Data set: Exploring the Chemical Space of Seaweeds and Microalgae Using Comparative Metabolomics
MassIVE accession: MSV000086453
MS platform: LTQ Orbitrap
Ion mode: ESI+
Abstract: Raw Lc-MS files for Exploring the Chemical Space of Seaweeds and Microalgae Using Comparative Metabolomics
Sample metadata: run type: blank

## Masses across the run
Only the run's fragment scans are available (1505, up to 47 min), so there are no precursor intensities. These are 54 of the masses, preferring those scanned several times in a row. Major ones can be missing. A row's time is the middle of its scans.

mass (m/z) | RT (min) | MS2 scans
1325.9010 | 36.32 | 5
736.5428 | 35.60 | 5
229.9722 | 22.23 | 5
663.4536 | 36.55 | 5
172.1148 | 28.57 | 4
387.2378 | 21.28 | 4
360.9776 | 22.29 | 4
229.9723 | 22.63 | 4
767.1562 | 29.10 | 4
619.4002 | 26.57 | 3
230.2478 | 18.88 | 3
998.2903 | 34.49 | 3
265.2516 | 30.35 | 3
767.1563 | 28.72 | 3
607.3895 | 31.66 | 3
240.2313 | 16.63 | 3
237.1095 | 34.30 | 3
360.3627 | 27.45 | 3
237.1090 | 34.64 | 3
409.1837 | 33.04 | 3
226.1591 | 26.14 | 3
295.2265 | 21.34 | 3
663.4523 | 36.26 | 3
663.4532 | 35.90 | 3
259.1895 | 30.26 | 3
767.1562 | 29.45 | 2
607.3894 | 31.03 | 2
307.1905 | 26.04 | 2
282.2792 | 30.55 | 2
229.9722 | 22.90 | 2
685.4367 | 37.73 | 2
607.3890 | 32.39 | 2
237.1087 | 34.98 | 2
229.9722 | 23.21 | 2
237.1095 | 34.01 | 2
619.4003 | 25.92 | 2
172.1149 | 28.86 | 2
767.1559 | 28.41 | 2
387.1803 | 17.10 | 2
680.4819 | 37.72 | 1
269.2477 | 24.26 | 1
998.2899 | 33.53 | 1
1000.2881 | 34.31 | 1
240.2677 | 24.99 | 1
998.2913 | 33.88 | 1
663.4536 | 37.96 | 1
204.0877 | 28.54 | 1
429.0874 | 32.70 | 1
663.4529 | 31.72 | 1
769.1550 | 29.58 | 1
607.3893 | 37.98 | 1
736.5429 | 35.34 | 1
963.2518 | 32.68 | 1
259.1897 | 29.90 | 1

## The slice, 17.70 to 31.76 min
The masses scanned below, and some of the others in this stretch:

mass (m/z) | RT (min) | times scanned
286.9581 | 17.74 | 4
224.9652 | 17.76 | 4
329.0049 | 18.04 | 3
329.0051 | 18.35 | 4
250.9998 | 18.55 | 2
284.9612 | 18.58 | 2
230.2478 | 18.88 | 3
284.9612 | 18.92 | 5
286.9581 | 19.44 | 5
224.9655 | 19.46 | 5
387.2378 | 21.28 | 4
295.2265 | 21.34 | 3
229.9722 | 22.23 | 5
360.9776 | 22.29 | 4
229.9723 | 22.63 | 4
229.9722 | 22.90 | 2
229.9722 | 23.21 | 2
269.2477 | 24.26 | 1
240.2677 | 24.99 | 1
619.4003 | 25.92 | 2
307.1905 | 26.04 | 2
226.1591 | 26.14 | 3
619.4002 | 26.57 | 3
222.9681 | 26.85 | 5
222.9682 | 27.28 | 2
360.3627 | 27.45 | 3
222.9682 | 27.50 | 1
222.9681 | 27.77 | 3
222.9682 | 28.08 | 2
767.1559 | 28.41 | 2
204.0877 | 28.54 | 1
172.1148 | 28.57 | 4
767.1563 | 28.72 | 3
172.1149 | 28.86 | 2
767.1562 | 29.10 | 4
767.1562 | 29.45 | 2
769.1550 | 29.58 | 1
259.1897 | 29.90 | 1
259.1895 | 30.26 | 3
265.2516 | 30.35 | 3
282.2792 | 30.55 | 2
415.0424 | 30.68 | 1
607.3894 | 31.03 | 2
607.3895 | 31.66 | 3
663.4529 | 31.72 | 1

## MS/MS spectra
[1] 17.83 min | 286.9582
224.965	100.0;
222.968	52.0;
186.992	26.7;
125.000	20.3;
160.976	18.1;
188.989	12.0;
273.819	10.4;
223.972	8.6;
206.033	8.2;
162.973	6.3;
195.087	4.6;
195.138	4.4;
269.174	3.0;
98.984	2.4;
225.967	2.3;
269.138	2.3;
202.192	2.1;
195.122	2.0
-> Composition C6H13Cl3O4P+; not identified further. The selected precursor is its M+2 isotope peak.

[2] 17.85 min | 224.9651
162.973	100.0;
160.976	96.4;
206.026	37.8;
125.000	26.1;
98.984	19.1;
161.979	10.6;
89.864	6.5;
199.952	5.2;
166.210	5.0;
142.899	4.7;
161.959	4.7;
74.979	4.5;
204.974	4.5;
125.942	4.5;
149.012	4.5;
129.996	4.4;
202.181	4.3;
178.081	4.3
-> Reads as inorganic or metal-containing ion. Confidence 0.80.

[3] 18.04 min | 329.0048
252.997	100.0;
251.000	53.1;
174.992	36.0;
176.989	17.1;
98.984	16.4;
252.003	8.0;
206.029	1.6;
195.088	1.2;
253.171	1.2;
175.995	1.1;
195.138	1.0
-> Best ion formula, uncertain: C9H19Cl3O4P+. The selected precursor is its M+2 isotope peak.

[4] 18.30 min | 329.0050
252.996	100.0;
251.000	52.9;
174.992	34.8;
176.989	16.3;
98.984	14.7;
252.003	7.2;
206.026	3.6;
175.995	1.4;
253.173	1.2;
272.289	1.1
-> Best ion formula, uncertain: C9H19Cl3O4P+. The selected precursor is its M+2 isotope peak.

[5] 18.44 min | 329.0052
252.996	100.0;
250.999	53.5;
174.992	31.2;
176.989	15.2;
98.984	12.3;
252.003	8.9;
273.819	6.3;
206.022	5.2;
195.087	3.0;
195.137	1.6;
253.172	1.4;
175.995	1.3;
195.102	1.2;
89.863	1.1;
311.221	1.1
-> Best ion formula, uncertain: C9H19Cl3O4P+. The selected precursor is its M+2 isotope peak.

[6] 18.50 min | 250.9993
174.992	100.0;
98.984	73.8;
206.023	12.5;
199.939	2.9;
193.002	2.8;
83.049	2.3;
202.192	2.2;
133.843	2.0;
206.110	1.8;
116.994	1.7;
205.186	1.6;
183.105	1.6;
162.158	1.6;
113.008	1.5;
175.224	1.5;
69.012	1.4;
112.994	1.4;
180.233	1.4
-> Best ion formula, uncertain: C6H14Cl2O4P+. Confidence 0.52.
Structure candidates for C6H13Cl2O4P [M+H]+, most likely first: Bis-(1-chloro-2-propyl) phosphate, CC(CCl)OP(=O)(O)OC(C)CCl 0.43; none of these 0.57

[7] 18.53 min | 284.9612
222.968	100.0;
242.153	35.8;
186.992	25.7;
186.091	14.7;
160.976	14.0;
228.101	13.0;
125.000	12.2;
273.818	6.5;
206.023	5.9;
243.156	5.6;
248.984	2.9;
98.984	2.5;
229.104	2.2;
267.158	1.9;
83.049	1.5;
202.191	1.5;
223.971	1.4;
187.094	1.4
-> Likely Tris(2-chloroethyl) phosphate, O=P(OCCCl)(OCCCl)OCCCl (C6H12Cl3O4P, [M+H]+). Confidence 0.83. Likely class: Organic phosphoric acids and derivatives.
Structure candidates for C6H12Cl3O4P [M+H]+, most likely first: Tris(2-chloroethyl) phosphate, O=P(OCCCl)(OCCCl)OCCCl 0.83; none of these 0.17

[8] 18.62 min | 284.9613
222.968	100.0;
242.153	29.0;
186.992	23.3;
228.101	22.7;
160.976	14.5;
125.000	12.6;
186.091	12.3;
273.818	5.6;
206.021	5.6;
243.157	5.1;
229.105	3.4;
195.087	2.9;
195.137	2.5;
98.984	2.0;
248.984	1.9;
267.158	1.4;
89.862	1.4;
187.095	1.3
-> Likely Tris(2-chloroethyl) phosphate, O=P(OCCCl)(OCCCl)OCCCl (C6H12Cl3O4P, [M+H]+). Confidence 0.83. Likely class: Organic phosphoric acids and derivatives.
Structure candidates for C6H12Cl3O4P [M+H]+, most likely first: Tris(2-chloroethyl) phosphate, O=P(OCCCl)(OCCCl)OCCCl 0.83; none of these 0.17

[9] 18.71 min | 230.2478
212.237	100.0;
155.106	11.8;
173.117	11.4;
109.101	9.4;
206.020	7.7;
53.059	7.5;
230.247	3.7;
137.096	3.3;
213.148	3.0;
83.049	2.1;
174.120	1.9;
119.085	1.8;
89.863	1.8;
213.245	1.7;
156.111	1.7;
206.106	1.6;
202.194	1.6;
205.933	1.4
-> Likely formula C14H31NO ([M+H]+, ion C14H32NO+). Confidence 0.83.
Peak assignments: 230.247 C14H32NO+ (precursor); 212.237 C14H30N+ (loss of H2O); 109.101 C8H13+

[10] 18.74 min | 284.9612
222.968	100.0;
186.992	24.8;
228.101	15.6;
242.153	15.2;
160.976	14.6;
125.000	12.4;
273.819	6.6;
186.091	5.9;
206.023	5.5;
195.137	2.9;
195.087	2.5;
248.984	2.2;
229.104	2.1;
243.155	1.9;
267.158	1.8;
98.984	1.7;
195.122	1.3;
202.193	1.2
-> Likely Tris(2-chloroethyl) phosphate, O=P(OCCCl)(OCCCl)OCCCl (C6H12Cl3O4P, [M+H]+). Confidence 0.83. Likely class: Organic phosphoric acids and derivatives.
Structure candidates for C6H12Cl3O4P [M+H]+, most likely first: Tris(2-chloroethyl) phosphate, O=P(OCCCl)(OCCCl)OCCCl 0.83; none of these 0.17

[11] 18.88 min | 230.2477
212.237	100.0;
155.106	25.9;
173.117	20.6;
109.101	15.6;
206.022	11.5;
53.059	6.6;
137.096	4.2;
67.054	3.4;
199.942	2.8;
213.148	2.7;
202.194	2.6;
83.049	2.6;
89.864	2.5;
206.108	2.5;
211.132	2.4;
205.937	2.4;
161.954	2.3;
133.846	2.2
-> Likely formula C14H31NO ([M+H]+, ion C14H32NO+). Confidence 0.78.
Structure candidates for C14H31NO [M+H]+, most likely first: 14-aminotetradecan-1-ol, NCCCCCCCCCCCCCCO 0.15; 12-(dimethylamino)dodecan-6-ol, CCCCCC(O)CCCCCCN(C)C 0.07; none of these 0.78
Peak assignments: 212.237 C14H30N+ (loss of H2O); 109.101 C8H13+

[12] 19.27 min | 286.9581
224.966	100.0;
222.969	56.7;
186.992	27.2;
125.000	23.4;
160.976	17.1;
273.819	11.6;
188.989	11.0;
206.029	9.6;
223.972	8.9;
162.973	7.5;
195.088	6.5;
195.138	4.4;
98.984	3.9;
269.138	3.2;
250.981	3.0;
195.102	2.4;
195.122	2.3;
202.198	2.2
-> Best ion formula, uncertain: C6H13Cl3O4P+. The selected precursor is its M+2 isotope peak. Confidence 0.80.

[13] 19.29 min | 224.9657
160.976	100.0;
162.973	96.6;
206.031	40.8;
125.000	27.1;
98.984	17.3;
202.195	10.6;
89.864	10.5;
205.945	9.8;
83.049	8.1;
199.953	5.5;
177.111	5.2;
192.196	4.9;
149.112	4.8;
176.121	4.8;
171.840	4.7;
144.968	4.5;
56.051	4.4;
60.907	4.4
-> Reads as inorganic or metal-containing ion. Confidence 0.80.

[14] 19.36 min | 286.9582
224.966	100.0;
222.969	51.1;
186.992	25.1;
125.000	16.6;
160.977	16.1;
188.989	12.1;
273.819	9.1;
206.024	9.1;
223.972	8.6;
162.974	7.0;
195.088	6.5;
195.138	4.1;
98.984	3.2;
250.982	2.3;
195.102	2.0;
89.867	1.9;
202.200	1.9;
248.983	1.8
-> Composition C6H13Cl3O4P+; not identified further. The selected precursor is its M+2 isotope peak.

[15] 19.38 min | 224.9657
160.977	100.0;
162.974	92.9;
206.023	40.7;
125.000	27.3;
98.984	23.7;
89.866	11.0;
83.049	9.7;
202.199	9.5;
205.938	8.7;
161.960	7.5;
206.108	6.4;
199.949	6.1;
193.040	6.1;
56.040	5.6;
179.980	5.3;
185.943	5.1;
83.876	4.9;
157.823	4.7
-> Reads as inorganic or metal-containing ion. Confidence 0.80.

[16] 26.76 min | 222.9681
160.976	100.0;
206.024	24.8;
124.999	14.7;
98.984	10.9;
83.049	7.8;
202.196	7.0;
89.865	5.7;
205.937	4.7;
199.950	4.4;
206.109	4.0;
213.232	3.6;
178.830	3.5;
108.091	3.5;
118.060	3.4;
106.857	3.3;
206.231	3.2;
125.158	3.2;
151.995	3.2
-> Composition C4H10Cl2O4P+; not identified further. May be an in-source fragment. Confidence 0.95.

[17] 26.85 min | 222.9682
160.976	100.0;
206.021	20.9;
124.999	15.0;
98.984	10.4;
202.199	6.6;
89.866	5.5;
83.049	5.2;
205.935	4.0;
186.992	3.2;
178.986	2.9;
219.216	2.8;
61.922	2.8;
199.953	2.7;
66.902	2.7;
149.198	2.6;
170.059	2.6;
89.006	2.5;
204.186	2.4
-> Composition C4H10Cl2O4P+; not identified further. May be an in-source fragment. Confidence 0.95.

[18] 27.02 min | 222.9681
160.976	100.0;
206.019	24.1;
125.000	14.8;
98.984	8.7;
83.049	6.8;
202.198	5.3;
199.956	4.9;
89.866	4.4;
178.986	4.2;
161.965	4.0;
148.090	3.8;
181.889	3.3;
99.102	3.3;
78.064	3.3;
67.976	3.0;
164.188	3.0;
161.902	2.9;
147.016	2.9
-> Composition C4H10Cl2O4P+; not identified further. May be an in-source fragment. Confidence 0.95.

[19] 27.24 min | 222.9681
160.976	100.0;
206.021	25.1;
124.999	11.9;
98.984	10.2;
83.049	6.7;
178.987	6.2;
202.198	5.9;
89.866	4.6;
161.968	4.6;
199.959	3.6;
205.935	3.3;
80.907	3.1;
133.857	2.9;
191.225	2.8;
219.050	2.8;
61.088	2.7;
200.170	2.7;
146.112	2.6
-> Composition C4H10Cl2O4P+; not identified further. May be an in-source fragment. Confidence 0.95.

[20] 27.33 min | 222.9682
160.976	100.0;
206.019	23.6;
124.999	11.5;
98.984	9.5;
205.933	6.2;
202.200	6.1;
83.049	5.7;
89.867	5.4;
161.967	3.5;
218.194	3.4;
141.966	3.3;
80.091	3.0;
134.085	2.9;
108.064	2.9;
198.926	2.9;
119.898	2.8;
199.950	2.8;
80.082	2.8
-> Composition C4H10Cl2O4P+; not identified further. May be an in-source fragment. Confidence 0.93.

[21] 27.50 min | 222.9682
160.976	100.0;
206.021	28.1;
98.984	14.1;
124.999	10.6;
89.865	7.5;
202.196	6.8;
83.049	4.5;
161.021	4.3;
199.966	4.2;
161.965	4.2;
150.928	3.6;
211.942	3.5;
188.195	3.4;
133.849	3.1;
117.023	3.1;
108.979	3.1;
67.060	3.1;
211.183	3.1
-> Composition C4H10Cl2O4P+; not identified further. May be an in-source fragment. Confidence 0.95.

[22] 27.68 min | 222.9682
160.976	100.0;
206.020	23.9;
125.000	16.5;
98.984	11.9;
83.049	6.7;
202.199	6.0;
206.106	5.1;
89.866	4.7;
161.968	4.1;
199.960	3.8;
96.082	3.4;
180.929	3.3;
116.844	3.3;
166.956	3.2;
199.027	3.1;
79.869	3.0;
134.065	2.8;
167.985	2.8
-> Composition C4H10Cl2O4P+; not identified further. May be an in-source fragment. Confidence 0.95.

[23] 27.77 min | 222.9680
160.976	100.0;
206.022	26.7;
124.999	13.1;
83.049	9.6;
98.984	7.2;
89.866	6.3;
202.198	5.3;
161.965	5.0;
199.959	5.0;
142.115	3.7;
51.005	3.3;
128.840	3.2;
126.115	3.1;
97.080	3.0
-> Composition C4H10Cl2O4P+; not identified further. May be an in-source fragment. Confidence 0.95.

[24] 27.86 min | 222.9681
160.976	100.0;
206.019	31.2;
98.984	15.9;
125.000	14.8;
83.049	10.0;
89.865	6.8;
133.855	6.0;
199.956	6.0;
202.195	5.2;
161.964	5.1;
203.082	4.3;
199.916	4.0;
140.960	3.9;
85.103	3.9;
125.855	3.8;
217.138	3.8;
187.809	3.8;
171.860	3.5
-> Composition C4H10Cl2O4P+; not identified further. May be an in-source fragment. Confidence 0.93.

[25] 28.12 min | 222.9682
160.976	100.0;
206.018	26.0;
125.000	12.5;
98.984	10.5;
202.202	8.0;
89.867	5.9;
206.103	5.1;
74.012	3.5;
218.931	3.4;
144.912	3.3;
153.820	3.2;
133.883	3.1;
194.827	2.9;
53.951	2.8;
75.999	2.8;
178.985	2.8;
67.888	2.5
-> Composition C4H10Cl2O4P+; not identified further. May be an in-source fragment. Confidence 0.94.

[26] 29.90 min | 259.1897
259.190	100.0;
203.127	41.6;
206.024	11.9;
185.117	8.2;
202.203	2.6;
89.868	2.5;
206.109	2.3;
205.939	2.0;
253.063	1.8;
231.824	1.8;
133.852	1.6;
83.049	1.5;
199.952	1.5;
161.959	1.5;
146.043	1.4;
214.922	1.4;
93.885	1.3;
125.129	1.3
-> Likely formula C14H26O4 ([M+H]+, ion C14H27O4+). A better scan would help confirm this. Confidence 0.73.
Structure candidates for C14H26O4 [M+H]+, most likely first: dibutyladipate, CCCCOC(=O)CCCCC(=O)OCCCC 0.07; Diisobutyl adipate, CC(C)COC(=O)CCCCC(=O)OCC(C)C 0.03; 10-butoxy-10-oxodecanoic acid, CCCCOC(=O)CCCCCCCCC(=O)O (in silico) 0.03; none of these 0.87
Peak assignments: 259.190 C14H27O4+ (precursor); 203.127 C10H19O4+ (loss of C4H8); 185.117 C10H17O3+ (loss of C4H10O)

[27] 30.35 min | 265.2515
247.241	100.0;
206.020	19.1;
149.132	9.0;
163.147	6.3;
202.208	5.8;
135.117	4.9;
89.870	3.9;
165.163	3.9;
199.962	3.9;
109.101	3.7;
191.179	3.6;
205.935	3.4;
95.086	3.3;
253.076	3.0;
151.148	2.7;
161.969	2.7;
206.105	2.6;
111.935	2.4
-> Losses from the precursor: H2O to 247.241. Low-mass fragments fit 149.132 C11H17+. No confident formula. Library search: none.

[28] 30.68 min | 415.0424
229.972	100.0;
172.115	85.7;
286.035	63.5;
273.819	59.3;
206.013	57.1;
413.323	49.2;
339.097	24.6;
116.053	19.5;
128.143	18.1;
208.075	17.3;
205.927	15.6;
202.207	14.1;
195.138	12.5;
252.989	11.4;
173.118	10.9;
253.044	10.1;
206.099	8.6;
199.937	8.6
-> Losses from the precursor: C6H10O5 to 252.989. Low-mass fragments fit 128.143 C8H18N+. No confident formula. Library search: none.

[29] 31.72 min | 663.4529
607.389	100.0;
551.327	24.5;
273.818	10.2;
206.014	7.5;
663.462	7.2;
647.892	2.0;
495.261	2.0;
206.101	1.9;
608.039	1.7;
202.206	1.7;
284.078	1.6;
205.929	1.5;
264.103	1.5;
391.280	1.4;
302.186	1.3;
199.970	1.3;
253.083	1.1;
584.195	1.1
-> Likely Tris(2,4-di-tert-butylphenyl)phosphate, CC(C)(C)c1ccc(OP(=O)(Oc2ccc(C(C)(C)C)cc2C(C)(C)C)Oc2ccc(C(C)(C)C)cc2C(C)(C)C)c(C(C)(C)C)c1 (C42H63O4P, [M+H]+). Confidence 0.82. Likely class: Organic phosphoric acids and derivatives. A better scan would help confirm this.
Structure candidates for C42H63O4P [M+H]+, most likely first: Tris(2,4-di-tert-butylphenyl)phosphate, CC(C)(C)c1ccc(OP(=O)(Oc2ccc(C(C)(C)C)cc2C(C)(C)C)Oc2ccc(C(C)(C)C)cc2C(C)(C)C)c(C(C)(C)C)c1 0.82; none of these 0.18
Peak assignments: 607.389 C38H56O4P+ (loss of C4H8); 551.327 C34H48O4P+ (loss of C8H16)

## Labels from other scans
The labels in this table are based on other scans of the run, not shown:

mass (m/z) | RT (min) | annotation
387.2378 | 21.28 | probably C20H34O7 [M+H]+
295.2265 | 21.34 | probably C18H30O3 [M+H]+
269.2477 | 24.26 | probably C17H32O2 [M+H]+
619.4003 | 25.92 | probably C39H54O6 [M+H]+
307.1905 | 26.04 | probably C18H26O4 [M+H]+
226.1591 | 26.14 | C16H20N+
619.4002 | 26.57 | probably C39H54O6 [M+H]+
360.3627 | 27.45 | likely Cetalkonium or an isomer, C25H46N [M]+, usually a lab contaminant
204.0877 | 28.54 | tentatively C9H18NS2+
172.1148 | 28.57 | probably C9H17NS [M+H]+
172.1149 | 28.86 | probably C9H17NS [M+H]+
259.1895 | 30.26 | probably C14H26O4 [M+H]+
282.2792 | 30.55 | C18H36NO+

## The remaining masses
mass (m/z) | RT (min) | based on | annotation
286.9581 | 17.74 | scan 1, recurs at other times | perhaps an isotope peak of C6H13Cl3O4P+ (perhaps background, or a peak's tail)
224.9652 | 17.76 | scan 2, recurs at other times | probably an inorganic or metal-containing ion (perhaps background, or a peak's tail)
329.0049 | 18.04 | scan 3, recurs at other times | perhaps an isotope peak of C9H19Cl3O4P+ (perhaps background, or a peak's tail)
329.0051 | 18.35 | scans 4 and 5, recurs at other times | perhaps an isotope peak of C9H19Cl3O4P+ (perhaps background, or a peak's tail)
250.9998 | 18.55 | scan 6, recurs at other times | tentatively C6H14Cl2O4P+ (perhaps background, or a peak's tail)
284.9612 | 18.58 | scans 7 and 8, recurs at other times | likely Tris(2-chloroethyl) phosphate, C6H12Cl3O4P [M+H]+, usually a lab contaminant (perhaps background, or a peak's tail)
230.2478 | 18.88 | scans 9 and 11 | probably C14H31NO [M+H]+
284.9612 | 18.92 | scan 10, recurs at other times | likely Tris(2-chloroethyl) phosphate, C6H12Cl3O4P [M+H]+, usually a lab contaminant (perhaps background, or a peak's tail)
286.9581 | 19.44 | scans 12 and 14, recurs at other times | perhaps an isotope peak of C6H13Cl3O4P+ (perhaps background, or a peak's tail)
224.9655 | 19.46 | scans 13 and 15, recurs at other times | probably an inorganic or metal-containing ion (perhaps background, or a peak's tail)
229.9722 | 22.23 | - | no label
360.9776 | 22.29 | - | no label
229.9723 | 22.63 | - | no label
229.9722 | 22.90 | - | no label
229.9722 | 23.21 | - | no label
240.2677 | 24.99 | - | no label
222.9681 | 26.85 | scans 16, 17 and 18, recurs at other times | probably C4H10Cl2O4P+ (perhaps background, or a peak's tail)
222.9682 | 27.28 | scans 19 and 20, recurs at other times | probably C4H10Cl2O4P+ (perhaps background, or a peak's tail)
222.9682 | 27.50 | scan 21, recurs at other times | probably C4H10Cl2O4P+ (perhaps background, or a peak's tail)
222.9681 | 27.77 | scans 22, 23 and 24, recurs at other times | probably C4H10Cl2O4P+ (perhaps background, or a peak's tail)
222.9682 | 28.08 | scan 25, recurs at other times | probably C4H10Cl2O4P+ (perhaps background, or a peak's tail)
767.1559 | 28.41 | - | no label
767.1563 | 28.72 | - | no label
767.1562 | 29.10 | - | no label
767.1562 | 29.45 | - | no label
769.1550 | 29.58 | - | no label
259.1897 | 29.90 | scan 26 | probably C14H26O4 [M+H]+
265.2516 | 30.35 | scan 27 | no label
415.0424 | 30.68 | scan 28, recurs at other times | no label (perhaps background, or a peak's tail)
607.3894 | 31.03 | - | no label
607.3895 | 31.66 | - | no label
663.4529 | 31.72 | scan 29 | likely Tris(2,4-di-tert-butylphenyl)phosphate, C42H63O4P [M+H]+, usually a lab contaminant